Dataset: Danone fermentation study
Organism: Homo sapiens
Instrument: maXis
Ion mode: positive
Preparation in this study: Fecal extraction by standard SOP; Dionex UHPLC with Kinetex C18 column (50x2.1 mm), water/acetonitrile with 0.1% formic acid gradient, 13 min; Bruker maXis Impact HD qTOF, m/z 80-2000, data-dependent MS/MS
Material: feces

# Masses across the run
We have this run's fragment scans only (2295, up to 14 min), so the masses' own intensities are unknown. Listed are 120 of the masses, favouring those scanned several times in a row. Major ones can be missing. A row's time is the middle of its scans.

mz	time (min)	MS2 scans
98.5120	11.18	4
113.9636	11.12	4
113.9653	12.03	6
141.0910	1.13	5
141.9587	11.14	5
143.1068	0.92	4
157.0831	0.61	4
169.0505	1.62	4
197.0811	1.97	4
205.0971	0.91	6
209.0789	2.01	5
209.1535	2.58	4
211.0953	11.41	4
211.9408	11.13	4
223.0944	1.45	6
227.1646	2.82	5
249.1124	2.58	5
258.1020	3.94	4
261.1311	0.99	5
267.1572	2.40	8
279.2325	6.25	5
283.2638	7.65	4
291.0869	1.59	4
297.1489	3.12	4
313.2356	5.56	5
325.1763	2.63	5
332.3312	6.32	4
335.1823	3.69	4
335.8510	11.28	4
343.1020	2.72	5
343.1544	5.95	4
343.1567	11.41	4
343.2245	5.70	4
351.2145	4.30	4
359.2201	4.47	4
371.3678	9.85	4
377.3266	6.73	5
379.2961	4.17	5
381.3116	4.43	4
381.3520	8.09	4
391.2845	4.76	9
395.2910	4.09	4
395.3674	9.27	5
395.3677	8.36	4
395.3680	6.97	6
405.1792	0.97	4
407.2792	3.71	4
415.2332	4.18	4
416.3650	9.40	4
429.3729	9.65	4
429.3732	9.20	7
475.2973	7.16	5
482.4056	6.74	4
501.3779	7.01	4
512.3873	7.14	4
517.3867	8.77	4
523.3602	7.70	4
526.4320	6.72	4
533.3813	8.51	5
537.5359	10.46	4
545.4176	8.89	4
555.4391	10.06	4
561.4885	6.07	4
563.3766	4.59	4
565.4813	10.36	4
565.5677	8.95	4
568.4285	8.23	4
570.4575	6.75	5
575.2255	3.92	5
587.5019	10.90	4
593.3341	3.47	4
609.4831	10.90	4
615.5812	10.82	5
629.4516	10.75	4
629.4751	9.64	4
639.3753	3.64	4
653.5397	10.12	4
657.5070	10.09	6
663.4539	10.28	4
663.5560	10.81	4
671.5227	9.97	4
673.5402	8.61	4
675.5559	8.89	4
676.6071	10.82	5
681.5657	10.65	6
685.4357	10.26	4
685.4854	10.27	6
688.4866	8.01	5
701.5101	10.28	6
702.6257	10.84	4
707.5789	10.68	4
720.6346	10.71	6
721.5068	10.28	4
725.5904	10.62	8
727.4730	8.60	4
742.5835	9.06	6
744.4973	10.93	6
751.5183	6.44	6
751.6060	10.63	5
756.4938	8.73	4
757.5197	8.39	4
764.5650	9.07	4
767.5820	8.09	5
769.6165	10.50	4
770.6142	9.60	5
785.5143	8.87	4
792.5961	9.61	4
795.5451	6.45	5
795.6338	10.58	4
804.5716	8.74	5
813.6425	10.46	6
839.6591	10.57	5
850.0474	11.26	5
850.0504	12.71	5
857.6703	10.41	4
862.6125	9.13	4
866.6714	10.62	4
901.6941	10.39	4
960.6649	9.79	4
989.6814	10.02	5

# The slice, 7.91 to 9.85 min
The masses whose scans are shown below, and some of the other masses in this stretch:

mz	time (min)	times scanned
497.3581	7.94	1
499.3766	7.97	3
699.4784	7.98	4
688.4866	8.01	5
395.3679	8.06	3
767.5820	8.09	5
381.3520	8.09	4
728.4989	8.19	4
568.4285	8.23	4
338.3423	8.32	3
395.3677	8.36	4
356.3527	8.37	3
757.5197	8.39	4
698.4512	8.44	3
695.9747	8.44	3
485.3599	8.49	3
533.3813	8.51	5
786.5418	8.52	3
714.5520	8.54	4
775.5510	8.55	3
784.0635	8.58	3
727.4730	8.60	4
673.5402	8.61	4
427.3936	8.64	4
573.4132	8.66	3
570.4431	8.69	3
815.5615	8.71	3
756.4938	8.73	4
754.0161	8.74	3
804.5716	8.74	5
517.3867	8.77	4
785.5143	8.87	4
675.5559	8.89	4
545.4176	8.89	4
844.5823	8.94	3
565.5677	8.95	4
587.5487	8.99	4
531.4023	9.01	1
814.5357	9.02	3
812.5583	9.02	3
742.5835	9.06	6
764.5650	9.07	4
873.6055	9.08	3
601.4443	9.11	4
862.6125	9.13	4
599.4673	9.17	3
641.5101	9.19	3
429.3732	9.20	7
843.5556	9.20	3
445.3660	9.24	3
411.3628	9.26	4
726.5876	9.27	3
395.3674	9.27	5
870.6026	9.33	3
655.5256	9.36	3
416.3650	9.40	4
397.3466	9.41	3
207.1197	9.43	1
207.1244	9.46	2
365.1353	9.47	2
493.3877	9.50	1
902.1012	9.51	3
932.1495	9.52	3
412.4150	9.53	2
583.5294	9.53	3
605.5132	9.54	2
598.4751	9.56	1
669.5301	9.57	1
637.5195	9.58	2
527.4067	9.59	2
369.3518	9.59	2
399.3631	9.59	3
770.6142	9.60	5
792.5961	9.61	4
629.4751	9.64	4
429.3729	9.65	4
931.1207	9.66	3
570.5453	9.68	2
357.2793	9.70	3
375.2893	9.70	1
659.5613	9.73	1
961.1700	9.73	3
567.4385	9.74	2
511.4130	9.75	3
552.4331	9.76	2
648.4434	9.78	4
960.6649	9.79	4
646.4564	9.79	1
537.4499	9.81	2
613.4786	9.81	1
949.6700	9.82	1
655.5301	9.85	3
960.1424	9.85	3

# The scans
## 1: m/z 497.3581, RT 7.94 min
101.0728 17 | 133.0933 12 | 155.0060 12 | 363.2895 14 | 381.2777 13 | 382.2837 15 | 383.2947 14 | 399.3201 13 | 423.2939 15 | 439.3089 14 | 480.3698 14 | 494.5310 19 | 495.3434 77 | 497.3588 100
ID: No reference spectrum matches. Candidate ion formulas, none certain: C27H49N2O6+, score 0.12.

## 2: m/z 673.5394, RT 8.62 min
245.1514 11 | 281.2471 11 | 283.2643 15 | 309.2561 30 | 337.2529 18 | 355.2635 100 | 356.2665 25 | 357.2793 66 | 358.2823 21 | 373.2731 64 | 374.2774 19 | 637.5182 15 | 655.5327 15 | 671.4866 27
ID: Ion C42H73O6+, likely [M+H]+ of C42H72O6; structure open. Class: Steroids and steroid derivatives.
Peak formulas, by exact mass: 281.2471 = C18H33O2+ | 283.2643 = C18H35O2+ | 337.2529 = C24H33O+ | 355.2635 = C24H35O2+ | 357.2793 = C24H37O2+ | 373.2731 = C24H37O3+ | 637.5182 = C42H69O4+ | 655.5327 = C42H71O5+

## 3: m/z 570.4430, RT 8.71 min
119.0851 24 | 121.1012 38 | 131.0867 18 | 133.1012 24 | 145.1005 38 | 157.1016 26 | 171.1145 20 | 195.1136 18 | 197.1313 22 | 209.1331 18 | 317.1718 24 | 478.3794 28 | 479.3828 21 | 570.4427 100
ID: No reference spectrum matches. No formula scored well. By mass alone: 157.1016 C12H13+, 133.1012 C10H13+, 121.1012 C9H13+, 119.0851 C9H11+.

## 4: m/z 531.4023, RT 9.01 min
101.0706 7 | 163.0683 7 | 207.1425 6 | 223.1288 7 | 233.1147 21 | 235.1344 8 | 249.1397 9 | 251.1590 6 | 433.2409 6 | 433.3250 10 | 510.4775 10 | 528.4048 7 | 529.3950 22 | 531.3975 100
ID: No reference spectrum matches. No formula scored well. By mass alone: 101.0706 C4H9N2O+.

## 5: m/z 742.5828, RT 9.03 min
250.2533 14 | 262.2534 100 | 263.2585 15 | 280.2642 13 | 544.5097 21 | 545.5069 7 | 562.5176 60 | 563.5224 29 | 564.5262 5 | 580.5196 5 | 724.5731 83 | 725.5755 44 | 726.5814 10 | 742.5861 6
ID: Ion C42H80NO9+, likely [M+H]+ of C42H79NO9; structure open. Class: Sphingolipids.
Peak formulas, by exact mass: 250.2533 = C17H32N+ | 262.2534 = C18H32N+ | 280.2642 = C18H34NO+ | 544.5097 = C36H66NO2+ | 545.5069 = C40H65+ | 562.5176 = C36H68NO3+ | 724.5731 = C42H78NO8+ | 742.5861 = C42H80NO9+ (precursor)

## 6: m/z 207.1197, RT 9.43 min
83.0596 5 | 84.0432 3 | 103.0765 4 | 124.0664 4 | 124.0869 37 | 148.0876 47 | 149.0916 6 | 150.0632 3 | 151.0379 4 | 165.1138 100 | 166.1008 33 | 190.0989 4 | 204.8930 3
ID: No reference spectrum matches. No formula scored well. By mass alone: 124.0869 C6H10N3+.

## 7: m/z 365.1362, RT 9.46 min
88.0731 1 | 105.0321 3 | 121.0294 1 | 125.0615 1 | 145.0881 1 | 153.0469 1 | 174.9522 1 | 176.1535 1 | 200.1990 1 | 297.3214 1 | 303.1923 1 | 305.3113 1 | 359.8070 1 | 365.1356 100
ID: Best ion formula, uncertain: C20H22NaO5+. This scan alone may not settle the call.

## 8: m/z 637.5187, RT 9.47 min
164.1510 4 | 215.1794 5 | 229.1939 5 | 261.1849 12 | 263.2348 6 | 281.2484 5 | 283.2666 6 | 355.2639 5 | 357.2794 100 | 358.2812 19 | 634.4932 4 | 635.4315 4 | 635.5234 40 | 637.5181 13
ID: Best ion formula, uncertain: C42H69O4+. This scan alone may not settle the call.
Peak formulas, by exact mass: 215.1794 = C16H23+ | 261.1849 = C17H25O2+ | 281.2484 = C18H33O2+ | 355.2639 = C24H35O2+ | 357.2794 = C24H37O2+ | 637.5181 = C42H69O4+ (precursor)

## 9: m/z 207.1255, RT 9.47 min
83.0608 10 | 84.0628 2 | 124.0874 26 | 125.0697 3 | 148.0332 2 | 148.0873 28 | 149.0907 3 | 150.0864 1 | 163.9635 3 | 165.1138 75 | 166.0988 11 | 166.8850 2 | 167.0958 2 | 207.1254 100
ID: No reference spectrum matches. No formula scored well. By mass alone: 165.1138 C8H13N4+, 148.0873 C8H10N3+, 83.0608 C4H7N2+.

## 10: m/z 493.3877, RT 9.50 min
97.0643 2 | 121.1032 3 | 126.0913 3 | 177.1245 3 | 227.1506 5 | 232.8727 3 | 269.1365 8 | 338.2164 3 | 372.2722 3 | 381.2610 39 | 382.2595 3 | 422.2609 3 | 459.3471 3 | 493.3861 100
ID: Ion C28H54NaO5+, likely [M+Na]+ of C28H54O5; structure open. This scan alone may not settle the call.
Peak formulas, by exact mass: 97.0643 = C6H9O+ | 177.1245 = C10H18NaO+ | 269.1365 = C12H22NaO5+ | 381.2610 = C20H38NaO5+ | 493.3861 = C28H54NaO5+ (precursor)
Candidates for C28H54O5 [M+Na]+, with the chance of each: 2-ethylhexyl 6-[6-(2-ethylhexoxy)-6-oxohexoxy]hexanoate, CCCCC(CC)COC(=O)CCCCCOCCCCCC(=O)OCC(CC)CCCC 15% | not listed 85%

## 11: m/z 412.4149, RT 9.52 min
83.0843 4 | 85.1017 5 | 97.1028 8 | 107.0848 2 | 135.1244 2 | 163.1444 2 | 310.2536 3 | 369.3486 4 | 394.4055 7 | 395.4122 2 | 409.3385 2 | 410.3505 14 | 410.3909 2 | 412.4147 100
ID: Best ion formula, uncertain: C26H54NO2+.

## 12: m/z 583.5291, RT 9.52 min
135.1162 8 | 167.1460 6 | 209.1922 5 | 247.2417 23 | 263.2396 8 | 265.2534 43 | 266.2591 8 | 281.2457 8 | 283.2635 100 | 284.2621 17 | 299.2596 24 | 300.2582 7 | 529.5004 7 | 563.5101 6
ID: Ion C36H71O5+, likely [M+H]+ of C36H70O5; structure open. Class: Fatty Acyls. This scan alone may not settle the call.
Peak formulas, by exact mass: 135.1162 = C10H15+ | 247.2417 = C18H31+ | 265.2534 = C18H33O+ | 283.2635 = C18H35O2+ | 299.2596 = C18H35O3+ | 529.5004 = C36H65O2+
Candidates for C36H70O5 [M+H]+, with the chance of each: 12-(12-hydroxyoctadecanoyloxy)octadecanoic acid, CCCCCCC(O)CCCCCCCCCCC(=O)OC(CCCCCC)CCCCCCCCCCC(=O)O 12% | 12-(7-hydroxyoctadecanoyloxy)octadecanoic acid, CCCCCCCCCCCC(O)CCCCCC(=O)OC(CCCCCC)CCCCCCCCCCC(=O)O 7% | not listed 81%

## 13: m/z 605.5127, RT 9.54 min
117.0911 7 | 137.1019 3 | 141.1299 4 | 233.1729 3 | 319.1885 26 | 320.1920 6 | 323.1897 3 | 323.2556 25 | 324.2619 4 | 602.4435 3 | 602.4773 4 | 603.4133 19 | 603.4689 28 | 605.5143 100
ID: Comes out with scan 12, and the two masses fit one molecule, C36H70O5, as [M+H]+ there and [M+Na]+ here. The ion is then C36H70NaO5+.

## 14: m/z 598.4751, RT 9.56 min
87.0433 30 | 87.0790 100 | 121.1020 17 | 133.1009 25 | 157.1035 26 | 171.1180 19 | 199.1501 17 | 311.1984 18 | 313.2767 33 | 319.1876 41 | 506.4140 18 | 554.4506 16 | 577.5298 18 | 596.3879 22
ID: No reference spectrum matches. No formula scored well. By mass alone: 133.1009 C10H13+, 121.1020 C9H13+.

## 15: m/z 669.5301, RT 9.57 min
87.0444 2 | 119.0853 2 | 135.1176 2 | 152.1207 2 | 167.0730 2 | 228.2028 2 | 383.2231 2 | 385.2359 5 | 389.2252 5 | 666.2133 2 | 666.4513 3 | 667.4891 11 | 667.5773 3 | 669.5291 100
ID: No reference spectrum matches. No formula scored well. By mass alone: 135.1176 C10H15+, 119.0853 C9H11+, 87.0444 C4H7O2+.

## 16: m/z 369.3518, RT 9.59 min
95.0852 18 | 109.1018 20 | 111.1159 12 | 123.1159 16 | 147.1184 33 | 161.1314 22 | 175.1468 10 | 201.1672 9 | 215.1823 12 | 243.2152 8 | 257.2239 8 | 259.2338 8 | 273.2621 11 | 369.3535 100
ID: The ion is C27H45+.

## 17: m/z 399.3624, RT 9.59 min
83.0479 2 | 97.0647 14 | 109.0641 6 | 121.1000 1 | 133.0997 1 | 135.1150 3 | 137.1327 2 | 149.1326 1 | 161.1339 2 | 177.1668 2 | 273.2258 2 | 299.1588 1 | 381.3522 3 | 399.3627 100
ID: Ion C28H47O+, likely [M+H]+ of C28H46O; structure open. Class: Steroids and steroid derivatives.
Peak formulas, by exact mass: 97.0647 = C6H9O+ | 109.0641 = C7H9O+ | 137.1327 = C10H17+ | 149.1326 = C11H17+ | 381.3522 = C28H45+ | 399.3627 = C28H47O+ (precursor)
Candidates for C28H46O [M+H]+, with the chance of each: CCC(C)CCCC(C)C1CCC2C3CCC4=CC(=O)CCC4(C)C3CCC12C 21% | CC(C)CCCC(C)C1CCC2C3C(C)CC4=CC(=O)CCC4(C)C3CCC12C 7% | campest-4-en-3-one, CC(C)C(C)CCC(C)C1CCC2C3CCC4=CC(=O)CCC4(C)C3CCC12C 7% | CCC(CCCC(C)C)C1CCC2C3CCC4=CC(=O)CCC4(C)C3CCC12C 5% | 24-Methylenecholesterol, C=C(CCC(C)C1CCC2C3CC=C4CC(O)CCC4(C)C3CCC12C)C(C)C 4% | not listed 56%

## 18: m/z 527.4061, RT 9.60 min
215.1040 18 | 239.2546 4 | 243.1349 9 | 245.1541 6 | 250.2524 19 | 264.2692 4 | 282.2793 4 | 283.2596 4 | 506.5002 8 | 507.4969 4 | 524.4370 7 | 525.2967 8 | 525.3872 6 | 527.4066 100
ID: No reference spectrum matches. No formula scored well.

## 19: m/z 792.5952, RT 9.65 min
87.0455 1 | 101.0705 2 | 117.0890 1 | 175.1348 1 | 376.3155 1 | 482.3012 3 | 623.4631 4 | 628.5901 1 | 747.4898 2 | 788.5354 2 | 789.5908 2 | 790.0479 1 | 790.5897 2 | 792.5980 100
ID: The ion is C44H83NNaO9+. Another ion of the same compound would help confirm this.

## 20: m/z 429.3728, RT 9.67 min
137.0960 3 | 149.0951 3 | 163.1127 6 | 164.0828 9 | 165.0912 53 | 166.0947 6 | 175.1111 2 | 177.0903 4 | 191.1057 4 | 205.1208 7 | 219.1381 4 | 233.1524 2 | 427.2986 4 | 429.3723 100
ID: The ion is C29H49O2+. This scan alone may not settle the call.
Peak formulas, by exact mass: 137.0960 = C9H13O+ | 163.1127 = C11H15O+ | 164.0828 = C10H12O2+• | 165.0912 = C10H13O2+ | 177.0903 = C11H13O2+ | 219.1381 = C14H19O2+ | 429.3723 = C29H49O2+ (precursor)

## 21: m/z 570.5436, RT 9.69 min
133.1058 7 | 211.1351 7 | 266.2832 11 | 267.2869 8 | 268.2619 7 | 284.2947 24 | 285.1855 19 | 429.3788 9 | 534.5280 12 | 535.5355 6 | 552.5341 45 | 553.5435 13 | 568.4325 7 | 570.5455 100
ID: Ion C35H72NO4+, likely [M+H]+ of C35H71NO4; structure open.

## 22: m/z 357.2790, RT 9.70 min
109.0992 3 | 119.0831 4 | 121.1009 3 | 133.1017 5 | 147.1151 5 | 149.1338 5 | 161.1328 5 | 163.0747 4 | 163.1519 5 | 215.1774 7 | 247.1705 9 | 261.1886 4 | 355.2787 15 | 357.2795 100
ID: The ion is C24H37O2+.

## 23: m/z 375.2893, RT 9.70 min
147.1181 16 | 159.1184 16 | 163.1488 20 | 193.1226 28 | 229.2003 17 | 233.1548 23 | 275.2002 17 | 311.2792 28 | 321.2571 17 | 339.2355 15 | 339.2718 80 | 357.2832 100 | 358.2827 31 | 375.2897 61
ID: The ion is C24H39O3+.

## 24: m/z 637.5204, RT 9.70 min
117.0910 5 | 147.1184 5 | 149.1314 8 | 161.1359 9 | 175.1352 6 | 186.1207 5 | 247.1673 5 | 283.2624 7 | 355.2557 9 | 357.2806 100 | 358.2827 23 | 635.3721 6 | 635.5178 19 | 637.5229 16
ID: Best ion formula, uncertain: C42H69O4+.
Peak formulas, by exact mass: 117.0910 = C6H13O2+ | 283.2624 = C18H35O2+ | 357.2806 = C24H37O2+ | 637.5229 = C42H69O4+ (precursor)

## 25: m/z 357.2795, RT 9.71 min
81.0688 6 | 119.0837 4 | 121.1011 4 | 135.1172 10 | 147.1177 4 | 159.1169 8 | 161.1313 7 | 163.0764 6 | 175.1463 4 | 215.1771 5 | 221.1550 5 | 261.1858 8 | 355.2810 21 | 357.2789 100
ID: The ion is C24H37O2+.

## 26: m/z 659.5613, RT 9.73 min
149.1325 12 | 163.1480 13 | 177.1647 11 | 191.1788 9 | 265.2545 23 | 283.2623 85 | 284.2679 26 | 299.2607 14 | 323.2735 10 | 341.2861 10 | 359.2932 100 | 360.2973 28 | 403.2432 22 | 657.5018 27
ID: Best ion formula, uncertain: C42H75O5+. This scan alone may not settle the call.

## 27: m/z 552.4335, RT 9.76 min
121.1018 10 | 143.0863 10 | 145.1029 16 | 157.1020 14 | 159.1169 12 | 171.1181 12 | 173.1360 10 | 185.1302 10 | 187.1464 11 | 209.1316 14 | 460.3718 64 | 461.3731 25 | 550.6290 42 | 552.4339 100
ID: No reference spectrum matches. No formula scored well. By mass alone: 159.1169 C12H15+, 157.1020 C12H13+, 143.0863 C11H11+, 121.1018 C9H13+.

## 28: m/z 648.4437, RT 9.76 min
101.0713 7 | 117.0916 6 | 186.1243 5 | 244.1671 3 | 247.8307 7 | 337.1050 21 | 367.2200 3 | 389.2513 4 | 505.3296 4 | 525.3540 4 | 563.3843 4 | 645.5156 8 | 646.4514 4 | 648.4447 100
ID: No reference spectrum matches. No formula scored well. By mass alone: 117.0916 C6H13O2+, 101.0713 C4H9N2O+.

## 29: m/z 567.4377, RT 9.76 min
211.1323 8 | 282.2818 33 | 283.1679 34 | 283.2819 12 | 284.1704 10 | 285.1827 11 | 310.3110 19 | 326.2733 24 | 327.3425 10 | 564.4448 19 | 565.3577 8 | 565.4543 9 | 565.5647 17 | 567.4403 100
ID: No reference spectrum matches. No formula scored well.

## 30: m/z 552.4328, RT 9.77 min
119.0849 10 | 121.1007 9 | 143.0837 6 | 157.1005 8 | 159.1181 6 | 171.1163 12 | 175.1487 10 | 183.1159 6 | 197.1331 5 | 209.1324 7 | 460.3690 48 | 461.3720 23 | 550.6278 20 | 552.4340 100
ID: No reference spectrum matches. No formula scored well. By mass alone: 171.1163 C13H15+, 121.1007 C9H13+.

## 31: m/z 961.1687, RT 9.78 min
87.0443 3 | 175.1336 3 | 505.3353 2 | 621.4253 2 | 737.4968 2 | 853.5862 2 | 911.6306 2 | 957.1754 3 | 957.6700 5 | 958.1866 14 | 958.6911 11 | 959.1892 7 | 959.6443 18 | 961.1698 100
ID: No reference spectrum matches. No formula scored well. By mass alone: 87.0443 C4H7O2+.

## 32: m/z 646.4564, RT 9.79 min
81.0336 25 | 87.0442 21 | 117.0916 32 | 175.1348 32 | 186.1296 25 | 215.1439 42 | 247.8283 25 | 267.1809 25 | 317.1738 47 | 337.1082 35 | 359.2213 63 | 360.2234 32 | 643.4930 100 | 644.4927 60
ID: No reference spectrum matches. No formula scored well. By mass alone: 117.0916 C6H13O2+, 87.0442 C4H7O2+, 81.0336 C5H5O+.

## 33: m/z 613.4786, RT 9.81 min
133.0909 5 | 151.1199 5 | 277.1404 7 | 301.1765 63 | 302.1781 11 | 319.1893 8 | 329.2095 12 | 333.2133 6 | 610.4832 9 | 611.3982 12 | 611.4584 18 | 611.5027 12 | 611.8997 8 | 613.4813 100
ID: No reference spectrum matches. No formula scored well.

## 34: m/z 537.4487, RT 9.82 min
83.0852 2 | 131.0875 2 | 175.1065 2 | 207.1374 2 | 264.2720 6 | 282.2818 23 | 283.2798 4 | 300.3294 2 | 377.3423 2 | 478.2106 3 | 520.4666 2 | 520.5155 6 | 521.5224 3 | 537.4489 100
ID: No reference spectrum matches. No formula scored well. By mass alone: 83.0852 C6H11+.

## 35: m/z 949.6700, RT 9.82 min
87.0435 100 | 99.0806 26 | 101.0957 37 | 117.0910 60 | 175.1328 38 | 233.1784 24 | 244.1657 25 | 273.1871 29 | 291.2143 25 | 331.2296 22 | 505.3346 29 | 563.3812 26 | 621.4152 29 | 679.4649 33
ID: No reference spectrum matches. No formula scored well. By mass alone: 117.0910 C6H13O2+, 99.0806 C6H11O+, 87.0435 C4H7O2+.

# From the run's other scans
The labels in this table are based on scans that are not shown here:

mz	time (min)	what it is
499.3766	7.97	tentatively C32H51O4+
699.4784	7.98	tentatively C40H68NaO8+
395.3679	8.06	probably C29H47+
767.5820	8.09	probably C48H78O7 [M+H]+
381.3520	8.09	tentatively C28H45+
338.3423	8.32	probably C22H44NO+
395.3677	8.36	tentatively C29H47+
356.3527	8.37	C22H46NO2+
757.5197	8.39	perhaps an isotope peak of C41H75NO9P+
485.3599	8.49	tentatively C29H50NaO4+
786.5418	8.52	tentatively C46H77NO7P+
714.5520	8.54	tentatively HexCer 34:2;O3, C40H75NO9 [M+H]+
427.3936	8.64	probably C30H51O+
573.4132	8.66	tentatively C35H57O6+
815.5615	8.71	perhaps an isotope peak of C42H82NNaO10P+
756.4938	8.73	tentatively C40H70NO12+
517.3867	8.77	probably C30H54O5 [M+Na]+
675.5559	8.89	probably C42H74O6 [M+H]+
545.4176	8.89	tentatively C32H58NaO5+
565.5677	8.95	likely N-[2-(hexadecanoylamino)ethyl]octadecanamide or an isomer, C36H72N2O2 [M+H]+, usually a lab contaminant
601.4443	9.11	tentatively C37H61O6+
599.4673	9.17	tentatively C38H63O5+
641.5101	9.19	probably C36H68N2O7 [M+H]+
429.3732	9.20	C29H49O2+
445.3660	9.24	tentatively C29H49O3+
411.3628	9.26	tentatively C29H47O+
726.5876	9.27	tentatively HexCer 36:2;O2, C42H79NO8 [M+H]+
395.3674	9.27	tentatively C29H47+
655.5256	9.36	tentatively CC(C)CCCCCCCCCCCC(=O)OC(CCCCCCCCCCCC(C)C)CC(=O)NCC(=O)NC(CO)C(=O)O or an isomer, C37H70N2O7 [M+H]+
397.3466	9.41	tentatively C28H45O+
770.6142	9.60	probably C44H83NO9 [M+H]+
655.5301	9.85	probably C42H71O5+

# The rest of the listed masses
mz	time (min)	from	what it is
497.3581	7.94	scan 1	not assigned
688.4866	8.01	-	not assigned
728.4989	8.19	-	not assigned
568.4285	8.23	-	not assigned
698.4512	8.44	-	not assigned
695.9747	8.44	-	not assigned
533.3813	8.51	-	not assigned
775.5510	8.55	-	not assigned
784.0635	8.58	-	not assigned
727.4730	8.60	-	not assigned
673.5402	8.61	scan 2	probably C42H72O6 [M+H]+
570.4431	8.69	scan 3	not assigned
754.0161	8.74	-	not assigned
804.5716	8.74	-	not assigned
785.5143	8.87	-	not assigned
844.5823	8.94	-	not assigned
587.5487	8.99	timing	probably [M+Na]+ of the molecule that gives 565.5677 (likely N-[2-(hexadecanoylamino)ethyl]octadecanamide or an isomer), usually a lab contaminant
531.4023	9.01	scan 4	not assigned
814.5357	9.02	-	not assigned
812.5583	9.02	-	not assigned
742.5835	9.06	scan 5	probably C42H79NO9 [M+H]+
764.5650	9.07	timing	probably [M+Na]+ of the molecule that gives 742.5835 (C42H79NO9)
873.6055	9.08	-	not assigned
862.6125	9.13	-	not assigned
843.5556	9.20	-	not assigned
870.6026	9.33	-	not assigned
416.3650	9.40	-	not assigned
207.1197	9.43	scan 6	not assigned
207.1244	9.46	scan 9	not assigned
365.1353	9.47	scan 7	tentatively C20H22NaO5+
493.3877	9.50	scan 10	probably C28H54O5 [M+Na]+
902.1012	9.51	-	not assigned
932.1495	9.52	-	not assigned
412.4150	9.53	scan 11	tentatively C26H54NO2+
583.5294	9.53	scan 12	probably C36H70O5 [M+H]+
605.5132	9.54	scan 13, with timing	probably [M+Na]+ of the molecule that gives 583.5294 (C36H70O5)
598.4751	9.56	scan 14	not assigned
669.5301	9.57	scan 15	not assigned
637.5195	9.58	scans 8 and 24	tentatively C42H69O4+
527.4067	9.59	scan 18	not assigned
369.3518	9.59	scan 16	probably C27H45+
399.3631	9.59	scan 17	probably C28H46O [M+H]+
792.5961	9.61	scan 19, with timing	probably [M+Na]+ of the molecule that gives 770.6142 (C44H83NO9)
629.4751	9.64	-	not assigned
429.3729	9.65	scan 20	probably C29H49O2+
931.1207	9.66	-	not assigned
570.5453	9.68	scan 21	probably C35H71NO4 [M+H]+
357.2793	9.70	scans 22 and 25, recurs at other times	probably C24H37O2+ (perhaps background, or a peak's tail)
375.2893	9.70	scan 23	probably C24H39O3+
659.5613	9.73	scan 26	tentatively C42H75O5+
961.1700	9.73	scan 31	not assigned
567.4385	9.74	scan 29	not assigned
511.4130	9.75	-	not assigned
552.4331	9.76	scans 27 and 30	not assigned
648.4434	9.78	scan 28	not assigned
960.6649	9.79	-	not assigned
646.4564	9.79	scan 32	not assigned
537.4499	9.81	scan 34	not assigned
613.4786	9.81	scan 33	not assigned
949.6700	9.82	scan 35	not assigned
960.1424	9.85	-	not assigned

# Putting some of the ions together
- At 8.95 min, 2 masses probably come from one molecule, likely N-[2-(hexadecanoylamino)ethyl]octadecanamide or an isomer (C36H72N2O2), usually a lab contaminant: 565.5677 [M+H]+ and 587.5487 [M+Na]+.
- At 9.06 min, 2 masses probably come from one molecule, C42H79NO9: 742.5835 [M+H]+ and 764.5650 [M+Na]+.
- At 9.53 min, 2 masses probably come from one molecule, C36H70O5: 583.5294 [M+H]+ and 605.5132 [M+Na]+.
- At 9.60 min, 2 masses probably come from one molecule, C44H83NO9: 770.6142 [M+H]+ and 792.5961 [M+Na]+.